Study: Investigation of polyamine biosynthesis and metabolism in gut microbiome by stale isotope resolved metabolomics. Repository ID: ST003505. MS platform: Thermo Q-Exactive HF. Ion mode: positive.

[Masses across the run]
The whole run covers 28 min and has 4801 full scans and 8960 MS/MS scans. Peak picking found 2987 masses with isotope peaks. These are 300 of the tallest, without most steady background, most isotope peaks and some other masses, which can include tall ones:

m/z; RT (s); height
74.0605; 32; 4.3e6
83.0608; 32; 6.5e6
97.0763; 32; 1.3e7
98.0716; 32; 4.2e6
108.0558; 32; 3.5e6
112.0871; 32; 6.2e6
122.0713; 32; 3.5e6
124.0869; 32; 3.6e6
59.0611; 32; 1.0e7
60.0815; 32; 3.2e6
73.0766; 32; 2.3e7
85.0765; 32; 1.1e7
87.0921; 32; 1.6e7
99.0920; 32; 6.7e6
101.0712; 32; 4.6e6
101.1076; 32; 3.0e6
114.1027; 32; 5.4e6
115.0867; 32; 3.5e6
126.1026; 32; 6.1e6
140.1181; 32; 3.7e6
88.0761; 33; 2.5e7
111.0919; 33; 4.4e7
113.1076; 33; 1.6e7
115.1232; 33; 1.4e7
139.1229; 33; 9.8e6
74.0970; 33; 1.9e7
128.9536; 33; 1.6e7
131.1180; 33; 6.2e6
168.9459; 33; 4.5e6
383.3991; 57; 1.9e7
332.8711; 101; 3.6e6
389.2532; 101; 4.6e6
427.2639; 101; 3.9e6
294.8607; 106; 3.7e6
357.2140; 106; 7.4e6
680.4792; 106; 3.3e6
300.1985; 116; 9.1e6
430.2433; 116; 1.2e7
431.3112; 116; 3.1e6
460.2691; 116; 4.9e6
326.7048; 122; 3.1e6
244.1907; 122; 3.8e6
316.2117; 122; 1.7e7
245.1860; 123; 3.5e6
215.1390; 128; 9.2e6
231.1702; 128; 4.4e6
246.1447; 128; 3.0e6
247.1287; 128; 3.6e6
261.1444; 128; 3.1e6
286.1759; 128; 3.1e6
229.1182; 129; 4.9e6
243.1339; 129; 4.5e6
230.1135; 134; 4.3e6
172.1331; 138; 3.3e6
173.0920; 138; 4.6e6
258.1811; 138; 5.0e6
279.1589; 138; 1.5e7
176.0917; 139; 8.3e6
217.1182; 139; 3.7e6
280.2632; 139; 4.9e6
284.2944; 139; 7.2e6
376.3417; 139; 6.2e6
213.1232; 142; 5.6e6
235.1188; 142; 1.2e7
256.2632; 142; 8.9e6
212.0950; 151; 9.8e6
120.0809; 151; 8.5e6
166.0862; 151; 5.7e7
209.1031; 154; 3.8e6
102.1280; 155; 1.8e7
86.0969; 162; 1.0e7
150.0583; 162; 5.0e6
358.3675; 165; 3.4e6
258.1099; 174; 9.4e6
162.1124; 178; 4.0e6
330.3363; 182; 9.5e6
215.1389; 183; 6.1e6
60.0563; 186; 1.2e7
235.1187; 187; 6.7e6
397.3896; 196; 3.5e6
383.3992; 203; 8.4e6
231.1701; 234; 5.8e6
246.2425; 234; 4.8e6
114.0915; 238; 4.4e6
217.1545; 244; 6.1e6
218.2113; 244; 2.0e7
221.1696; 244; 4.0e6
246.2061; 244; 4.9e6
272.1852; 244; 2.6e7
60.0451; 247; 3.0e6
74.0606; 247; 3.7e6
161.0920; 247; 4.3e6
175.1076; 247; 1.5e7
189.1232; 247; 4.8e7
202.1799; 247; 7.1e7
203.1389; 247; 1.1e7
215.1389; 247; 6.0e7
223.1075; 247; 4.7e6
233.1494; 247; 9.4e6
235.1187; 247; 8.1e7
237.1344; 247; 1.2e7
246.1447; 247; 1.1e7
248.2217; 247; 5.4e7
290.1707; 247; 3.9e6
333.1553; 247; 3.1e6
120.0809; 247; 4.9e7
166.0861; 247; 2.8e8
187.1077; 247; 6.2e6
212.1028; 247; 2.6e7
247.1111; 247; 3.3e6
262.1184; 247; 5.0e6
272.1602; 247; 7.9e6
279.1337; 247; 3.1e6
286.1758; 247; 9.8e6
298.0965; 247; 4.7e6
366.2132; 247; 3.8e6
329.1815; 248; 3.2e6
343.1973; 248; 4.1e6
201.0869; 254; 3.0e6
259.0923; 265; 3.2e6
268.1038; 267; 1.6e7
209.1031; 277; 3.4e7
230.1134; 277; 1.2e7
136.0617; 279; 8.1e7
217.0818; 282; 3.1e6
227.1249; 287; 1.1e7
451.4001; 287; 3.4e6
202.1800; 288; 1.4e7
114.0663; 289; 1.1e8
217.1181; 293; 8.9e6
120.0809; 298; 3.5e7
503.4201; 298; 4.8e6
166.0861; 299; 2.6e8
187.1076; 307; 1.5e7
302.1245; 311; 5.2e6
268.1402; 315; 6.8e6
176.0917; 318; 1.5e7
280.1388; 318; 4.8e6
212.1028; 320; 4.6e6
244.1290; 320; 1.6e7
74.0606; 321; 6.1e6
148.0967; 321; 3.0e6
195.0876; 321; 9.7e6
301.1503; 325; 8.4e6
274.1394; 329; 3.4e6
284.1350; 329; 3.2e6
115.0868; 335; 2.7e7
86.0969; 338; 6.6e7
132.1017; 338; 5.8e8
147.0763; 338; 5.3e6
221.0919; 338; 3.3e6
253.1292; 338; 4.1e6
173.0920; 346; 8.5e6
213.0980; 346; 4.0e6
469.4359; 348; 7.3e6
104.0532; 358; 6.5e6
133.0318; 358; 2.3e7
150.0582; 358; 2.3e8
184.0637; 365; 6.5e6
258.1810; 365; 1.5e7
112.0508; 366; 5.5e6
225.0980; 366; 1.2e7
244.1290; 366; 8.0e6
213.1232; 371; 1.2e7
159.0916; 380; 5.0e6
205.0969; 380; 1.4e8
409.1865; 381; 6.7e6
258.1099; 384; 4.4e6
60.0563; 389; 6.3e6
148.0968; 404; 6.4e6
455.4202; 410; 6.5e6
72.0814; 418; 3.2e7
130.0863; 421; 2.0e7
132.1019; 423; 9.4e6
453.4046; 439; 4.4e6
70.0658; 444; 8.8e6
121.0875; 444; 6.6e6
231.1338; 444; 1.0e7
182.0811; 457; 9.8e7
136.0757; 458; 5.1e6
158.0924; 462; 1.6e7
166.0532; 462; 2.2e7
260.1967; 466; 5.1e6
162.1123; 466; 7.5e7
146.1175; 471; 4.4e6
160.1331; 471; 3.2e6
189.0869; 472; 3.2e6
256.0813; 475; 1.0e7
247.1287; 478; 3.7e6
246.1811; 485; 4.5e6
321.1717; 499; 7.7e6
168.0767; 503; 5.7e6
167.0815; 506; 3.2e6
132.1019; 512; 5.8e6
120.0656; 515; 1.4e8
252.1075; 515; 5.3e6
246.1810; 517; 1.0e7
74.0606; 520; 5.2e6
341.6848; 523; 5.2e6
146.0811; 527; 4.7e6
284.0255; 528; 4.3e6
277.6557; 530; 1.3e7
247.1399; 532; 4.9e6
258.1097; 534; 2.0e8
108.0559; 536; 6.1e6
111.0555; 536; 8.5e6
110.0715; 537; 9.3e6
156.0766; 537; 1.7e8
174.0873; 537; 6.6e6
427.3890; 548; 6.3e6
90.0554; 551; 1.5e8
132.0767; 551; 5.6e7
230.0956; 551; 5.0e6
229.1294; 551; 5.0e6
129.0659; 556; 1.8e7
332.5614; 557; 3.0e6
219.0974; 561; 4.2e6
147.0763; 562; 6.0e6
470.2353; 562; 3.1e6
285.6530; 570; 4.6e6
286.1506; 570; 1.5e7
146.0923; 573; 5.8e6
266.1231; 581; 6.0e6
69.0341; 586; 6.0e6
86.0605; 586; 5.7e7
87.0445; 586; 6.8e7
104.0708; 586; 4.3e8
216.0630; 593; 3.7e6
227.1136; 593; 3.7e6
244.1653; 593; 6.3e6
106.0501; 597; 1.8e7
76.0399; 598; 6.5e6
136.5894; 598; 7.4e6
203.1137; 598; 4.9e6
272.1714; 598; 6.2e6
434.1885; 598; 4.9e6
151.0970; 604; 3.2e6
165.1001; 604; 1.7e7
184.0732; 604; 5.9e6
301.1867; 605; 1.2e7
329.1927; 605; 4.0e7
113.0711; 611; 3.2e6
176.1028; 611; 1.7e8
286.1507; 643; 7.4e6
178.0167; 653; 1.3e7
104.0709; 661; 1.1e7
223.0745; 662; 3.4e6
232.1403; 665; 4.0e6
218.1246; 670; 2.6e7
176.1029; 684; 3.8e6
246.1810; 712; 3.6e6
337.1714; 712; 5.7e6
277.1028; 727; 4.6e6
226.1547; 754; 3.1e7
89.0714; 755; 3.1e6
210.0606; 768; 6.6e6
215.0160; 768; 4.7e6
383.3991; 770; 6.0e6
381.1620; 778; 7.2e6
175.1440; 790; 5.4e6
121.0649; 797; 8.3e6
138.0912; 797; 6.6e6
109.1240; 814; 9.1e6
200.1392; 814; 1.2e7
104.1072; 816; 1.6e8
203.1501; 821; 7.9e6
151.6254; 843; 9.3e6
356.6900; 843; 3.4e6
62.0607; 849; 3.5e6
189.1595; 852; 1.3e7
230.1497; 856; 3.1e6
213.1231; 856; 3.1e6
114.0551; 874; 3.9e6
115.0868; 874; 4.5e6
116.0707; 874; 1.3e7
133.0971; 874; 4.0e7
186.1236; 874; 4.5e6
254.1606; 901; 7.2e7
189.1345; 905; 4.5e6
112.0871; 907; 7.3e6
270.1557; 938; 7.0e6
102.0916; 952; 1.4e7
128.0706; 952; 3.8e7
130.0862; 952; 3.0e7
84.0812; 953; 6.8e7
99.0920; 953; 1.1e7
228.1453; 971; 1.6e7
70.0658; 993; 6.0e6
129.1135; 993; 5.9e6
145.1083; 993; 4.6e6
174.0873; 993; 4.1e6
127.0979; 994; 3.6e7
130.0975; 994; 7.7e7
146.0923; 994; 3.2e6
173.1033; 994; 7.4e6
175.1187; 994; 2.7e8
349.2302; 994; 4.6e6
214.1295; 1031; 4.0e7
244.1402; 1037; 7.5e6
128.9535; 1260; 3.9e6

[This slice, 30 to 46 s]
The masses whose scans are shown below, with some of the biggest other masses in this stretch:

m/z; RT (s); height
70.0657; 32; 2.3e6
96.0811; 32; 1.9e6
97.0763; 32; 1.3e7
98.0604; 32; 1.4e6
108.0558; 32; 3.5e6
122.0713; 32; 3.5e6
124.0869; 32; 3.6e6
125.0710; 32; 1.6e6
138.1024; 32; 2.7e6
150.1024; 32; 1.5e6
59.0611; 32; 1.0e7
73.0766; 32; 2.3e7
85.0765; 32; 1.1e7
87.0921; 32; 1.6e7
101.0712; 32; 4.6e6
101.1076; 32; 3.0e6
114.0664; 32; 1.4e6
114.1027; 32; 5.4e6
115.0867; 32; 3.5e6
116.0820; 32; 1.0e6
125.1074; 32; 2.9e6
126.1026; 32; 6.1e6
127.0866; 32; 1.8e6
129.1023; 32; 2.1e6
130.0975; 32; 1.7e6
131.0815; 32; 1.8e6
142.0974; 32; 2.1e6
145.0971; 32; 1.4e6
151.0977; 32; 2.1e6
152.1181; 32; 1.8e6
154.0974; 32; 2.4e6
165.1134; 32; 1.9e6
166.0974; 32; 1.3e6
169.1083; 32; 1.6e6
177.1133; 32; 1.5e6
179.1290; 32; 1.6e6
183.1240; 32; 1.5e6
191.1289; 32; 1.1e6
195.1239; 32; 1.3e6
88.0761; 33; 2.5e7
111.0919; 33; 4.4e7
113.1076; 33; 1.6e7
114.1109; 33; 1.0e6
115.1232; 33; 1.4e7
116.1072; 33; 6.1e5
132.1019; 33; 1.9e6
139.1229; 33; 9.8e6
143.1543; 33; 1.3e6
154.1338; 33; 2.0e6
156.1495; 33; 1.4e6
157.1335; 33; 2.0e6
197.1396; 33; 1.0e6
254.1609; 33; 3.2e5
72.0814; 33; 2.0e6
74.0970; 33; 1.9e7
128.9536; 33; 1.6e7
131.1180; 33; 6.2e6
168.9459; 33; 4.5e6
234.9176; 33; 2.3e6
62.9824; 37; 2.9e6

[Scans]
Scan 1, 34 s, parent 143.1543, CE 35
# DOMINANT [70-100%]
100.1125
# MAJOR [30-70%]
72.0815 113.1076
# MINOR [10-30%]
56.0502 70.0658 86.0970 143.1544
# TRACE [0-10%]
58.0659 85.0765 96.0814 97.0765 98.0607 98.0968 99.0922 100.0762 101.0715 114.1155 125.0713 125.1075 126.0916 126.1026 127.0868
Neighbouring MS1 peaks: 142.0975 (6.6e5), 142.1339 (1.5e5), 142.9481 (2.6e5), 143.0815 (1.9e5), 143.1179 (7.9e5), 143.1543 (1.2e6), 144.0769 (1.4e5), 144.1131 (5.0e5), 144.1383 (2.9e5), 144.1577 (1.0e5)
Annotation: Composition C8H19N2+; not identified further. A better scan would help confirm this. The spectrum may be mixed.
Assigned peaks:
  143.1544 = precursor
  113.1076 = C6H13N2+ loss of C2H6
  100.1125 = C6H14N+ loss of C2H5N
  99.0922 = C5H11N2+ loss of C3H8
  98.0968 = C6H12N+ loss of C2H7N
  86.0970 = C5H12N+ loss of C3H7N
  85.0765 = C4H9N2+ loss of C4H10
  72.0815 = C4H10N+ loss of C4H9N
  70.0658 = C4H8N+ loss of C4H11N
  58.0659 = C3H8N+ loss of C5H11N
  56.0502 = C3H6N+ loss of C5H13N

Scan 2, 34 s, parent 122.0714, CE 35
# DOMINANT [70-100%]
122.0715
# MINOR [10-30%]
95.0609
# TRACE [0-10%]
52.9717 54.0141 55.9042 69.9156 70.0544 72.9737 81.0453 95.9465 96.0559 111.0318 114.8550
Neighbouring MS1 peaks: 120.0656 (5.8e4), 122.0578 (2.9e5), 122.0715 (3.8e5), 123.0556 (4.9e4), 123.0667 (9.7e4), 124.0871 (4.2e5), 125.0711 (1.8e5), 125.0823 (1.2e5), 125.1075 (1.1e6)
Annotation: Composition C6H8N3+; not identified further. A better scan would help confirm this.
Assigned peaks:
  122.0715 = precursor
  96.0559 = C4H6N3+ loss of C2H2
  95.0609 = C5H7N2+ loss of HCN
  81.0453 = C4H5N2+ loss of C2H3N

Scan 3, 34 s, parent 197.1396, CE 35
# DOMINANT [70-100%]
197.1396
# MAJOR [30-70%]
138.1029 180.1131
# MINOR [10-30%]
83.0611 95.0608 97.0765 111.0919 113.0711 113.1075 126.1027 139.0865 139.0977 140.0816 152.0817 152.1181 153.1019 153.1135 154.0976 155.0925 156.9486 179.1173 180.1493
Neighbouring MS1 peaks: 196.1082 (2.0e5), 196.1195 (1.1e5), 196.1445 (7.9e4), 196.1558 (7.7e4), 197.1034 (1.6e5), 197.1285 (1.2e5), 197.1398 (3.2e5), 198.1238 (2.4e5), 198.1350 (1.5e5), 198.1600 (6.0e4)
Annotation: Tentative composition C9H17N4O+. The spectrum may be mixed.
Assigned peaks:
  197.1396 = precursor
  180.1131 = C9H14N3O+ loss of NH3
  155.0925 = C6H11N4O+ loss of C3H6
  154.0976 = C7H12N3O+ loss of C2H5N
  153.1135 = C7H13N4+ loss of C2H4O
  153.1019 = C8H13N2O+ loss of CH4N2
  152.1181 = C8H14N3+ loss of CH3NO
  152.0817 = C7H10N3O+ loss of C2H7N
  140.0816 = C6H10N3O+ loss of C3H7N
  139.0977 = C6H11N4+ loss of C3H6O
  139.0865 = C7H11N2O+ loss of C2H6N2
  138.1029 = C7H12N3+ loss of C2H5NO
  126.1027 = C6H12N3+ loss of C3H5NO
  113.1075 = C6H13N2+ loss of C3H4N2O
  113.0711 = C5H9N2O+ loss of C4H8N2
  111.0919 = C6H11N2+ loss of C3H6N2O
  97.0765 = C5H9N2+
  95.0608 = C5H7N2+
  83.0611 = C4H7N2+

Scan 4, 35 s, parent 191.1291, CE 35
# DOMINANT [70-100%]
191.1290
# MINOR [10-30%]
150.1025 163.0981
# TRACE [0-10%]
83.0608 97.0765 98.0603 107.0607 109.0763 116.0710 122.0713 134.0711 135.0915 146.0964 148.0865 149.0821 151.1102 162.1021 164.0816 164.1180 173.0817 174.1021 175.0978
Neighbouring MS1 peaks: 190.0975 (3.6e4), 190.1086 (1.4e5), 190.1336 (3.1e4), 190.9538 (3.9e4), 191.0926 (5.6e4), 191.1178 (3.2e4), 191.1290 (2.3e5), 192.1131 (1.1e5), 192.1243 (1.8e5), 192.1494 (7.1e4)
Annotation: Tentative composition C10H15N4+.
Assigned peaks:
  191.1290 = precursor
  175.0978 = C9H11N4+ loss of CH4
  174.1021 = C10H12N3+ loss of NH3
  164.1180 = C9H14N3+ loss of HCN
  163.0981 = C8H11N4+ loss of C2H4
  162.1021 = C9H12N3+ loss of CH3N
  151.1102 = C8H13N3+•
  150.1025 = C8H12N3+ loss of C2H3N
  149.0821 = C7H9N4+ loss of C3H6
  148.0865 = C8H10N3+ loss of C2H5N
  135.0915 = C8H11N2+ loss of C2H4N2
  134.0711 = C7H8N3+ loss of C3H7N
  122.0713 = C6H8N3+ loss of C4H7N
  109.0763 = C6H9N2+ loss of C4H6N2
  107.0607 = C6H7N2+ loss of C4H8N2
  97.0765 = C5H9N2+ loss of C5H6N2
  83.0608 = C4H7N2+

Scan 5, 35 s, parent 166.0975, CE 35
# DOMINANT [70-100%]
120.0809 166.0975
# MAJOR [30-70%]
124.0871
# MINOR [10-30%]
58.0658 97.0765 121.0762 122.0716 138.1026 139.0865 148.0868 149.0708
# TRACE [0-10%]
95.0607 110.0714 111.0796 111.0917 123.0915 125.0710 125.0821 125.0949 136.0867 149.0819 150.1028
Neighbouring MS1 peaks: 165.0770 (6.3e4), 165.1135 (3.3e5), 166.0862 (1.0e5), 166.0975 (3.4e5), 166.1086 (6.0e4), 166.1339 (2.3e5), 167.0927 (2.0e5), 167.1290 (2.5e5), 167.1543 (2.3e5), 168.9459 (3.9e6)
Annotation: Tentative composition C8H12N3O+. The spectrum may be mixed.
Assigned peaks:
  166.0975 = precursor
  149.0708 = C8H9N2O+ loss of NH3
  148.0868 = C8H10N3+ loss of H2O
  139.0865 = C7H11N2O+ loss of HCN
  138.1026 = C7H12N3+ loss of CO
  136.0867 = C7H10N3+ loss of CH2O
  125.0710 = C6H9N2O+ loss of C2H3N
  124.0871 = C6H10N3+ loss of C2H2O
  123.0915 = C7H11N2+ loss of HNCO
  122.0716 = C6H8N3+ loss of C2H4O
  121.0762 = C7H9N2+ loss of CH3NO
  111.0917 = C6H11N2+ loss of C2HNO
  110.0714 = C5H8N3+ loss of C3H4O
  97.0765 = C5H9N2+ loss of C3H3NO
  95.0607 = C5H7N2+ loss of C3H5NO
  58.0658 = C3H8N+

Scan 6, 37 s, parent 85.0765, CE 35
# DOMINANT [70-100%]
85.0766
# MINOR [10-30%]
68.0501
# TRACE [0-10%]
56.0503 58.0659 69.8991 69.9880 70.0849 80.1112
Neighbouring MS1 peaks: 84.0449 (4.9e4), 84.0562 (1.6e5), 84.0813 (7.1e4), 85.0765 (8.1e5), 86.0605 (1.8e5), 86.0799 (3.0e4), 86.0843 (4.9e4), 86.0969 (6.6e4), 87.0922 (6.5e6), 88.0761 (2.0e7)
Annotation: C4H9N2+; most likely C4H8N2 as [M+H]+. No structure assigned.
Assigned peaks:
  85.0766 = precursor
  68.0501 = C4H6N+ loss of NH3
  58.0659 = C3H8N+ loss of HCN
  56.0503 = C3H6N+ loss of CH3N

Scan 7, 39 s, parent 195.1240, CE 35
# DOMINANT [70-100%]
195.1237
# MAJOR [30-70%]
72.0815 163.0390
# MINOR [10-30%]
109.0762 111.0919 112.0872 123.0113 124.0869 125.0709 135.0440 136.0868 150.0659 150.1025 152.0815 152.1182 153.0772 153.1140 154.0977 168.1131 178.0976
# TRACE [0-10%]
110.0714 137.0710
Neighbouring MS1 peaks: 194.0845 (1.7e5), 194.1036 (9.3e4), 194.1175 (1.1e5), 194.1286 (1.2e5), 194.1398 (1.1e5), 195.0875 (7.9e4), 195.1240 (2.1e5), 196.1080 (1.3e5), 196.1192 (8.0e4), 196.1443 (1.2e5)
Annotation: Tentative composition C9H15N4O+. The spectrum may be mixed.
Assigned peaks:
  195.1237 = precursor
  178.0976 = C9H12N3O+ loss of NH3
  168.1131 = C8H14N3O+ loss of HCN
  154.0977 = C7H12N3O+ loss of C2H3N
  153.1140 = C7H13N4+ loss of C2H2O
  153.0772 = C6H9N4O+ loss of C3H6
  152.1182 = C8H14N3+ loss of HNCO
  152.0815 = C7H10N3O+ loss of C2H5N
  150.1025 = C8H12N3+ loss of CH3NO
  150.0659 = C7H8N3O+ loss of C2H7N
  137.0710 = C7H9N2O+ loss of C2H6N2
  136.0868 = C7H10N3+ loss of C2H5NO
  135.0440 = C6H5N3O+•
  125.0709 = C6H9N2O+ loss of C3H6N2
  124.0869 = C6H10N3+ loss of C3H5NO
  112.0872 = C5H10N3+ loss of C4H5NO
  111.0919 = C6H11N2+ loss of C3H4N2O
  110.0714 = C5H8N3+ loss of C4H7NO
  109.0762 = C6H9N2+ loss of C3H6N2O
  72.0815 = C4H10N+

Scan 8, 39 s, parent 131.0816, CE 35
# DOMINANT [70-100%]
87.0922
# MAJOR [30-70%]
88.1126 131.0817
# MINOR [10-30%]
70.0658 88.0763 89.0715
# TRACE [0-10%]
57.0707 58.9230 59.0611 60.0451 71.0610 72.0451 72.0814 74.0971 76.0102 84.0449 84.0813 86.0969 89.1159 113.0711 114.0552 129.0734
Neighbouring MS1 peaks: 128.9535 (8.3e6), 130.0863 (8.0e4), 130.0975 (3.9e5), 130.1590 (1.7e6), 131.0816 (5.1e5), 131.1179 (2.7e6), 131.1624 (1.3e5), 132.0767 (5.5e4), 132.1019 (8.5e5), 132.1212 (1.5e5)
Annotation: C5H11N2O2+; most likely C5H10N2O2 as [M+H]+. No structure assigned. The spectrum may be mixed.
Structure candidates for C5H10N2O2 [M+H]+, most likely first:
  4-(hydroxymethyl)-5-methylimidazolidin-2-one, CC1NC(=O)NC1CO (15%)
  4-hydroxy-1-methyl-1,3-diazinan-2-one, CN1CCC(O)NC1=O (11%)
  none of these (74%)
Assigned peaks:
  131.0817 = precursor
  114.0552 = C5H8NO2+ loss of NH3
  113.0711 = C5H9N2O+ loss of H2O
  89.0715 = C3H9N2O+ loss of C2H2O
  88.0763 = C4H10NO+ loss of HNCO
  87.0922 = C4H11N2+ loss of CO2
  72.0814 = C4H10N+ loss of CHNO2
  70.0658 = C4H8N+ loss of CH3NO2
  60.0451 = C2H6NO+ loss of C3H5NO

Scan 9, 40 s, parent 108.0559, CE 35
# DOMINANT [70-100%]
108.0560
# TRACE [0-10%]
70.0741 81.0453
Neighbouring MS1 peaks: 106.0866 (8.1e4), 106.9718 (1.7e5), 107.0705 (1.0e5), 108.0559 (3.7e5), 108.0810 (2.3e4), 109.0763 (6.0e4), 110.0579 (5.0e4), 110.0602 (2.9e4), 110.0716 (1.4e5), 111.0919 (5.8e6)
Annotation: Tentative composition C5H6N3+. Another ion of the same compound would help confirm this.
Assigned peaks:
  108.0560 = precursor
  81.0453 = C4H5N2+ loss of HCN

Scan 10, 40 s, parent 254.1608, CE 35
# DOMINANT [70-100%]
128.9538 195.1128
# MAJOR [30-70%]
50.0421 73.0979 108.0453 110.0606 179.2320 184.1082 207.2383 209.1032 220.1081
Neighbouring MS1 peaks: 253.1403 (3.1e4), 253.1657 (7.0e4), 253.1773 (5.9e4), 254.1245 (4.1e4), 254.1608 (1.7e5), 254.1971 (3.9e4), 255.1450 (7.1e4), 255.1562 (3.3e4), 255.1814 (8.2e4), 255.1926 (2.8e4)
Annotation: Tentative composition C11H20N5O2+. Another ion of the same compound would help confirm this.

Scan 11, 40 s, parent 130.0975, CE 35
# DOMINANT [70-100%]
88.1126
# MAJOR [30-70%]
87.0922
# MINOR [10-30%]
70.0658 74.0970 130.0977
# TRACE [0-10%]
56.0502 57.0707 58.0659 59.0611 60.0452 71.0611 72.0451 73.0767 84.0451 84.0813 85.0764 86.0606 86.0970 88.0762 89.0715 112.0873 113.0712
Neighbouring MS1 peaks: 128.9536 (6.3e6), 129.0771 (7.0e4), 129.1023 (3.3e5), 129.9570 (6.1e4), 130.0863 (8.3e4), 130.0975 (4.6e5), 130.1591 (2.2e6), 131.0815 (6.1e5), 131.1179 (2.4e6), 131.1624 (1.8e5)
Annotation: Tentative composition C5H12N3O+. Another ion of the same compound would help confirm this. The spectrum may be mixed.

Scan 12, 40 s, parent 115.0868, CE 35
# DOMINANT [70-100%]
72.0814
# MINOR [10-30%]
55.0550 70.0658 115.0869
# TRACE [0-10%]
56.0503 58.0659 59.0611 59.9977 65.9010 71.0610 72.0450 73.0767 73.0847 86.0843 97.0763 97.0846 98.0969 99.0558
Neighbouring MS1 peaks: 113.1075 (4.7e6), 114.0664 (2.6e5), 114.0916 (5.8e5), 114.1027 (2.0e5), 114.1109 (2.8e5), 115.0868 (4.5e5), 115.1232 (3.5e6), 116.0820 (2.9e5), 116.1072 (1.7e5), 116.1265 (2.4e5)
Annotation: C5H11N2O+; most likely C5H10N2O as [M+H]+. No structure assigned. The spectrum may be mixed.
Structure candidates for C5H10N2O [M+H]+, most likely first:
  1,3-diazepan-2-one, O=C1NCCCCN1 (7%)
  4,5-dimethylimidazolidin-2-one, CC1NC(=O)NC1C (5%)
  none of these (88%)
Assigned peaks:
  115.0869 = precursor
  72.0814 = C4H10N+ loss of HNCO
  70.0658 = C4H8N+ loss of CH3NO
  55.0550 = C4H7+ loss of CH4N2O

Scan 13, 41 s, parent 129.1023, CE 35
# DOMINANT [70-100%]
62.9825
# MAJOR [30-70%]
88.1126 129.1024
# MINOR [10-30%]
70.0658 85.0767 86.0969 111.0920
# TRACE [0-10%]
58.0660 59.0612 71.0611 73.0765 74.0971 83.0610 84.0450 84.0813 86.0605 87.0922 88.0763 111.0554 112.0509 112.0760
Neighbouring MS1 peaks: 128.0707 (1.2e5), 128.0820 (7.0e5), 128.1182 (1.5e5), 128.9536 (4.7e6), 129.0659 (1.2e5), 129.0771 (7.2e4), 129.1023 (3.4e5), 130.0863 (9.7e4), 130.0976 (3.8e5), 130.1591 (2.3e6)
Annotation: C6H13N2O+; most likely C6H12N2O as [M+H]+. No structure assigned. The spectrum may be mixed.

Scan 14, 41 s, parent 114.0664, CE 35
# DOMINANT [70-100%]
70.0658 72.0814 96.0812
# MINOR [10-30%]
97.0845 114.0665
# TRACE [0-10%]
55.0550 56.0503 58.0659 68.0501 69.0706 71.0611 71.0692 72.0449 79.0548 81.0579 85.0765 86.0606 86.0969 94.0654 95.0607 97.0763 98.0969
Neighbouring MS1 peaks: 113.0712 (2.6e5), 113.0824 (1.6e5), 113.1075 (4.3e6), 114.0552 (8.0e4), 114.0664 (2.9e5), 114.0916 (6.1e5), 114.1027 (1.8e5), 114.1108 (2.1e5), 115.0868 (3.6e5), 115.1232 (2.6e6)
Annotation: C4H8N3O+; most likely C4H7N3O as [M+H]+. No structure assigned. The spectrum may be mixed.

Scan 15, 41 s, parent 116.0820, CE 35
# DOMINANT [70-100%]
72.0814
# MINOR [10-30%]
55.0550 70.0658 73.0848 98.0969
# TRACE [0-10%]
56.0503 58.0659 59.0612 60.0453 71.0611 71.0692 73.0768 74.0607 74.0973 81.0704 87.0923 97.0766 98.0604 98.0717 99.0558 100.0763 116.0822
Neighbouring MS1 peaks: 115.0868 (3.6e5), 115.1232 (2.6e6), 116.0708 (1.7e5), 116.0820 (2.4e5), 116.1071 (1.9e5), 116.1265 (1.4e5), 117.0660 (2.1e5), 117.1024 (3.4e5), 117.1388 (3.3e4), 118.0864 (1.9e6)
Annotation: Tentative composition C4H10N3O+. The spectrum may be mixed.

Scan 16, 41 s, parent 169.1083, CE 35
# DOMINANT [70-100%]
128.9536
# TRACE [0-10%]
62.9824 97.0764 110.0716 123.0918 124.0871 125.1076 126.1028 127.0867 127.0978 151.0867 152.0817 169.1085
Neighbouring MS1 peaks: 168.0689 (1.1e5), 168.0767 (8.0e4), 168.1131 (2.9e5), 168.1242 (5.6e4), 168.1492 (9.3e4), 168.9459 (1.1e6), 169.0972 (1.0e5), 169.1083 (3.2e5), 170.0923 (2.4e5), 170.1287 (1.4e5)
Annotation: C7H13N4O+; most likely C7H12N4O as [M+H]+. No structure assigned. Some main peaks are unassigned, so the spectrum may be mixed. The spectrum may be mixed.

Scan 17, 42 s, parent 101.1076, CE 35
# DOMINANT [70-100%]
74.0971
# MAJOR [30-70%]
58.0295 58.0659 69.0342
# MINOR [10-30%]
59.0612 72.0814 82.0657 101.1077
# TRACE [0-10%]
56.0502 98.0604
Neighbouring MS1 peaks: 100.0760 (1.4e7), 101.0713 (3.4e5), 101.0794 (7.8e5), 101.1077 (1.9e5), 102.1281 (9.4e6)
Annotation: C5H13N2+; most likely C5H12N2 as [M+H]+. No structure assigned. The spectrum may be mixed.
Structure candidates for C5H12N2 [M+H]+, most likely first:
  N-Methylpiperazine, CN1CCNCC1 (44%)
  none of these (56%)
Assigned peaks:
  101.1077 = precursor
  74.0971 = C4H12N+ loss of HCN
  72.0814 = C4H10N+ loss of CH3N
  59.0612 = C2H7N2+ loss of C3H6
  58.0659 = C3H8N+ loss of C2H5N
  56.0502 = C3H6N+ loss of C2H7N

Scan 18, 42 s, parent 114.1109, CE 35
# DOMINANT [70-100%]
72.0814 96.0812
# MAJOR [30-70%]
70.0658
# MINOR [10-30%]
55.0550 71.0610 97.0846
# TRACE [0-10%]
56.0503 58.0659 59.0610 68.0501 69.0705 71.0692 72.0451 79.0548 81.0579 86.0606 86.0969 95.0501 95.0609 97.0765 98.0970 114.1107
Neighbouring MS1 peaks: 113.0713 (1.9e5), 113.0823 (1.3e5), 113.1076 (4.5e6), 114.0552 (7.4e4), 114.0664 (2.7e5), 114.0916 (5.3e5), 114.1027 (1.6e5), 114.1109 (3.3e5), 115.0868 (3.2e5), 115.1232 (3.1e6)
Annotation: No annotation. The spectrum may be mixed.

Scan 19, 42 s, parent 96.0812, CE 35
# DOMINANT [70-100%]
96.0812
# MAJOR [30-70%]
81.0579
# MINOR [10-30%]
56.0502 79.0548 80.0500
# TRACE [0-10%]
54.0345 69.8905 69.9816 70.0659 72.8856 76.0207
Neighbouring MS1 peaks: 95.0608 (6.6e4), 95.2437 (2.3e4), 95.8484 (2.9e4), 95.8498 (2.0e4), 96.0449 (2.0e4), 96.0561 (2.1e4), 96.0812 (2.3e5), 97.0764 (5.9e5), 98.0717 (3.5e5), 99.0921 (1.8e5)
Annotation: C6H10N+; most likely C6H9N as [M+H]+. No structure assigned.
Assigned peaks:
  96.0812 = precursor
  80.0500 = C5H6N+ loss of CH4
  79.0548 = C6H7+ loss of NH3
  70.0659 = C4H8N+ loss of C2H2
  56.0502 = C3H6N+ loss of C3H4
  54.0345 = C3H4N+ loss of C3H6

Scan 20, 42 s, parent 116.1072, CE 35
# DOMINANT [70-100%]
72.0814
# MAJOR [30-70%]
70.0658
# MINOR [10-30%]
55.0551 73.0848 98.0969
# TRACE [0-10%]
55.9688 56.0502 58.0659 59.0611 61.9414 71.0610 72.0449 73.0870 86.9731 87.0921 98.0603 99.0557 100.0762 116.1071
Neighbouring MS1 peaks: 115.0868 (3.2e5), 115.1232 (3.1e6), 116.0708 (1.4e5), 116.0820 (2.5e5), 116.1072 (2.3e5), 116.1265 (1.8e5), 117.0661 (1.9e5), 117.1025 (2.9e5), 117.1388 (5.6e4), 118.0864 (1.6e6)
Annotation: Composition C6H14NO+; not identified further.
Assigned peaks:
  116.1071 = precursor
  98.0969 = C6H12N+ loss of H2O
  72.0814 = C4H10N+ loss of C2H4O
  70.0658 = C4H8N+ loss of C2H6O
  58.0659 = C3H8N+ loss of C3H6O
  55.0551 = C4H7+ loss of C2H7NO

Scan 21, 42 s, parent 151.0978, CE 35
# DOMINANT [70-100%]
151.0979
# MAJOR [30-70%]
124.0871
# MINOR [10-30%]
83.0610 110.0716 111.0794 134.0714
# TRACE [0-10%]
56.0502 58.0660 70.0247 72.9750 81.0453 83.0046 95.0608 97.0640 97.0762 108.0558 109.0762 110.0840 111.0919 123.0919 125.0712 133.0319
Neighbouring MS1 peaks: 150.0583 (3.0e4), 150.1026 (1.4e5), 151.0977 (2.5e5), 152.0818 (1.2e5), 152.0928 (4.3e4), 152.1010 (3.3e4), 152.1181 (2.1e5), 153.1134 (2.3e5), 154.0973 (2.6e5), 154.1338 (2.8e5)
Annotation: Composition C7H11N4+; not identified further.
Assigned peaks:
  151.0979 = precursor
  134.0714 = C7H8N3+ loss of NH3
  124.0871 = C6H10N3+ loss of HCN
  111.0919 = C6H11N2+ loss of CN2
  110.0716 = C5H8N3+ loss of C2H3N
  109.0762 = C6H9N2+ loss of CH2N2
  108.0558 = C5H6N3+ loss of C2H5N
  97.0762 = C5H9N2+ loss of C2H2N2
  95.0608 = C5H7N2+ loss of C2H4N2
  83.0610 = C4H7N2+ loss of C3H4N2
  81.0453 = C4H5N2+ loss of C3H6N2
  58.0660 = C3H8N+ loss of C4H3N3
  56.0502 = C3H6N+ loss of C4H5N3

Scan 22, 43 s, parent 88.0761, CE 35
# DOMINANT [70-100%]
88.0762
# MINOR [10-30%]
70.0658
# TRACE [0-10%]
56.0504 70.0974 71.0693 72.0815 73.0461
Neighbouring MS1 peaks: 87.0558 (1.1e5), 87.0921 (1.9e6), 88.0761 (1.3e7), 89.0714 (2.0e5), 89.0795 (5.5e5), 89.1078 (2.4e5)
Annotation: Precursor loses H2O to 70.0658. Small ions: 72.0815 C4H10N+, 70.0658 C4H8N+.

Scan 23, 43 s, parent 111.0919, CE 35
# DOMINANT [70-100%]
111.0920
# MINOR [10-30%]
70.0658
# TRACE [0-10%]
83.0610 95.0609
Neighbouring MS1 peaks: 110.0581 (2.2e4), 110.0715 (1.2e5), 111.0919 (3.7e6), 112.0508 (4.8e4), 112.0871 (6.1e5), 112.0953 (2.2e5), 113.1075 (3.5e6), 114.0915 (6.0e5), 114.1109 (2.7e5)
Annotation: Elutes with scan 13, and together they fit one molecule, C6H12N2O, as [M+H]+ there and [M+H-H2O]+ here. That would make the ion C6H11N2+.
Assigned peaks:
  111.0920 = precursor
  95.0609 = C5H7N2+ loss of CH4
  83.0610 = C4H7N2+ loss of C2H4
  70.0658 = C4H8N+ loss of C2H3N

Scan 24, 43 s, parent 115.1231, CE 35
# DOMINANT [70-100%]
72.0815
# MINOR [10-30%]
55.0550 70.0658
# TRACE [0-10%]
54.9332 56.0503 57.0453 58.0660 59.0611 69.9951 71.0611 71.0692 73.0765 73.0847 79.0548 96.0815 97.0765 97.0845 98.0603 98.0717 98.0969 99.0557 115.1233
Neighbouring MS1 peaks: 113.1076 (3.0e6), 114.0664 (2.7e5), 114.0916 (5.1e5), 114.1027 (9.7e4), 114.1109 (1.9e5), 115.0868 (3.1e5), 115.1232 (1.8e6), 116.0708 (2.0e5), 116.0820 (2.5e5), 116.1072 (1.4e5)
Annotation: C6H15N2+; most likely C6H14N2 as [M+H]+. No structure assigned.
Assigned peaks:
  115.1233 = precursor
  98.0969 = C6H12N+ loss of NH3
  72.0815 = C4H10N+ loss of C2H5N
  70.0658 = C4H8N+ loss of C2H7N
  55.0550 = C4H7+ loss of C2H8N2

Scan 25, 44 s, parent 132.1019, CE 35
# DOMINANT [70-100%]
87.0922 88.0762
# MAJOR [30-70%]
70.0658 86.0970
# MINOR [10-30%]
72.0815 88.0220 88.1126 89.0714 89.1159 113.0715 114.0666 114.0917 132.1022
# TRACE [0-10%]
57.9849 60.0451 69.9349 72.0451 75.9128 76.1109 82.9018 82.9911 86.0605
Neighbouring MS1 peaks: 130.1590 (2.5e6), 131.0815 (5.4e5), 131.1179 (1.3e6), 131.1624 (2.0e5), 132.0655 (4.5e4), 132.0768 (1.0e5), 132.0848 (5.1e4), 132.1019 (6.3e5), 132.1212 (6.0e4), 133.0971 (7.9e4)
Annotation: C6H14NO2+; most likely C6H13NO2 as [M+H]+. No structure assigned.
Structure candidates for C6H13NO2 [M+H]+, most likely first:
  4-(2-Hydroxyethyl)morpholine, OCCN1CCOCC1 (13%)
  none of these (87%)
Assigned peaks:
  132.1022 = precursor
  114.0917 = C6H12NO+ loss of H2O
  88.1126 = C5H14N+ loss of CO2
  88.0762 = C4H10NO+ loss of C2H4O
  86.0970 = C5H12N+ loss of CH2O2
  86.0605 = C4H8NO+ loss of C2H6O
  72.0815 = C4H10N+ loss of C2H4O2
  72.0451 = C3H6NO+ loss of C3H8O
  70.0658 = C4H8N+ loss of C2H6O2
  60.0451 = C2H6NO+ loss of C4H8O

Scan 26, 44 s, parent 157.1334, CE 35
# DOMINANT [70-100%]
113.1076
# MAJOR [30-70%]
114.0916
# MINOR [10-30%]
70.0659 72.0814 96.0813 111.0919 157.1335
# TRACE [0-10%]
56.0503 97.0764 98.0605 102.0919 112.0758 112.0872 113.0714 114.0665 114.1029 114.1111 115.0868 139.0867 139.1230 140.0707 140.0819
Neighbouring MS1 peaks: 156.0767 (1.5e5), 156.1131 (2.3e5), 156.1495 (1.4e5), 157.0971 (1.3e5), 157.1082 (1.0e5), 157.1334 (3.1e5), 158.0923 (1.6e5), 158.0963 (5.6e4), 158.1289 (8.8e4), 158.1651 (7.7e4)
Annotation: Composition C8H17N2O+; not identified further.
Assigned peaks:
  157.1335 = precursor
  139.1230 = C8H15N2+ loss of H2O
  115.0868 = C5H11N2O+ loss of C3H6
  114.0916 = C6H12NO+ loss of C2H5N
  113.1076 = C6H13N2+ loss of C2H4O
  112.0758 = C6H10NO+ loss of C2H7N
  111.0919 = C6H11N2+ loss of C2H6O
  98.0605 = C5H8NO+ loss of C3H9N
  97.0764 = C5H9N2+ loss of C3H8O
  96.0813 = C6H10N+ loss of C2H7NO
  72.0814 = C4H10N+ loss of C4H7NO
  70.0659 = C4H8N+ loss of C4H9NO
  56.0503 = C3H6N+

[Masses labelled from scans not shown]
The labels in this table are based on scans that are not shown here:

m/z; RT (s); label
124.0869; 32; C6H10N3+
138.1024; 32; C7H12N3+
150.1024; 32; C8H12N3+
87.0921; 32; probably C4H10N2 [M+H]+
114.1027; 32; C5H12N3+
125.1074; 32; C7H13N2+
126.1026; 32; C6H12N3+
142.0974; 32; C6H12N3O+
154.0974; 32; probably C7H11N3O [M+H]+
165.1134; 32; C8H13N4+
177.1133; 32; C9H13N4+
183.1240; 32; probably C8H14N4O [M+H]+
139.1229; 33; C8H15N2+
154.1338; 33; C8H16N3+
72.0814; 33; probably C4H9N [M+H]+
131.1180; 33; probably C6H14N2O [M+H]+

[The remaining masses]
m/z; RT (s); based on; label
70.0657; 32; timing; probably an in-source fragment of the molecule that gives 96.0811 (C6H9N)
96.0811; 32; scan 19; probably C6H9N [M+H]+
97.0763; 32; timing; probably [M+H-H2O]+ of the molecule that gives 115.0867 (C5H10N2O)
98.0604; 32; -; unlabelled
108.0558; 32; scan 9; tentatively C5H6N3+
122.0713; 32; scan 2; probably C6H8N3+
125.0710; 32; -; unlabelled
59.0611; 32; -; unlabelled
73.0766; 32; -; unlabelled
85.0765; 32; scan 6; probably C4H8N2 [M+H]+
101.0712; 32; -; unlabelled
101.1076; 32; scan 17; probably C5H12N2 [M+H]+ (the spectrum may be mixed)
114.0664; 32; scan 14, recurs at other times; probably C4H7N3O [M+H]+ (the spectrum may be mixed) (perhaps background, or a peak's tail)
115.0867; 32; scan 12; probably C5H10N2O [M+H]+ (the spectrum may be mixed)
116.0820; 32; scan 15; tentatively C4H10N3O+ (the spectrum may be mixed)
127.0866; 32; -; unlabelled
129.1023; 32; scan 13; probably C6H12N2O [M+H]+ (the spectrum may be mixed)
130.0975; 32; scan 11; tentatively C5H12N3O+ (the spectrum may be mixed)
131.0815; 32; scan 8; probably C5H10N2O2 [M+H]+ (the spectrum may be mixed)
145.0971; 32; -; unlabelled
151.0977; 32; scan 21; C7H11N4+
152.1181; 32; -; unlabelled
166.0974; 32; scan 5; tentatively C8H12N3O+ (the spectrum may be mixed)
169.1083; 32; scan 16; probably C7H12N4O [M+H]+ (the spectrum may be mixed)
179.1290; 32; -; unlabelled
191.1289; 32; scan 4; tentatively C10H15N4+
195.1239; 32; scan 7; tentatively C9H15N4O+ (the spectrum may be mixed)
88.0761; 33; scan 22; unlabelled
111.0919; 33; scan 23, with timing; probably [M+H-H2O]+ of the molecule that gives 129.1023 (C6H12N2O)
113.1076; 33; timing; probably [M+NH4]+ of the molecule that gives 96.0811 (C6H9N)
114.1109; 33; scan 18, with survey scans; probably an isotope peak of 113.1076
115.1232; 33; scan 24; probably C6H14N2 [M+H]+
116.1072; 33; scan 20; C6H14NO+
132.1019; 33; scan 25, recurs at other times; probably C6H13NO2 [M+H]+ (perhaps background, or a peak's tail)
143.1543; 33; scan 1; probably C8H19N2+ (the spectrum may be mixed)
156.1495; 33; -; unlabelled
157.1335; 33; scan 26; C8H17N2O+
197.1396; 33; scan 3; tentatively C9H17N4O+ (the spectrum may be mixed)
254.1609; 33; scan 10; tentatively C11H20N5O2+
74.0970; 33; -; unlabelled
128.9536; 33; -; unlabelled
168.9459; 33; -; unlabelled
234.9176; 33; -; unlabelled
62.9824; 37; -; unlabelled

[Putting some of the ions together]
- At 32 s, 3 masses probably come from one molecule, C6H9N: 96.0811 [M+H]+, 113.1076 [M+NH4]+ and 70.0657 fragment.
- At 32 s, 2 masses probably come from one molecule, C5H10N2O: 115.0867 [M+H]+ and 97.0763 [M+H-H2O]+.
- At 32 s, 2 masses probably come from one molecule, C6H12N2O: 129.1023 [M+H]+ and 111.0919 [M+H-H2O]+.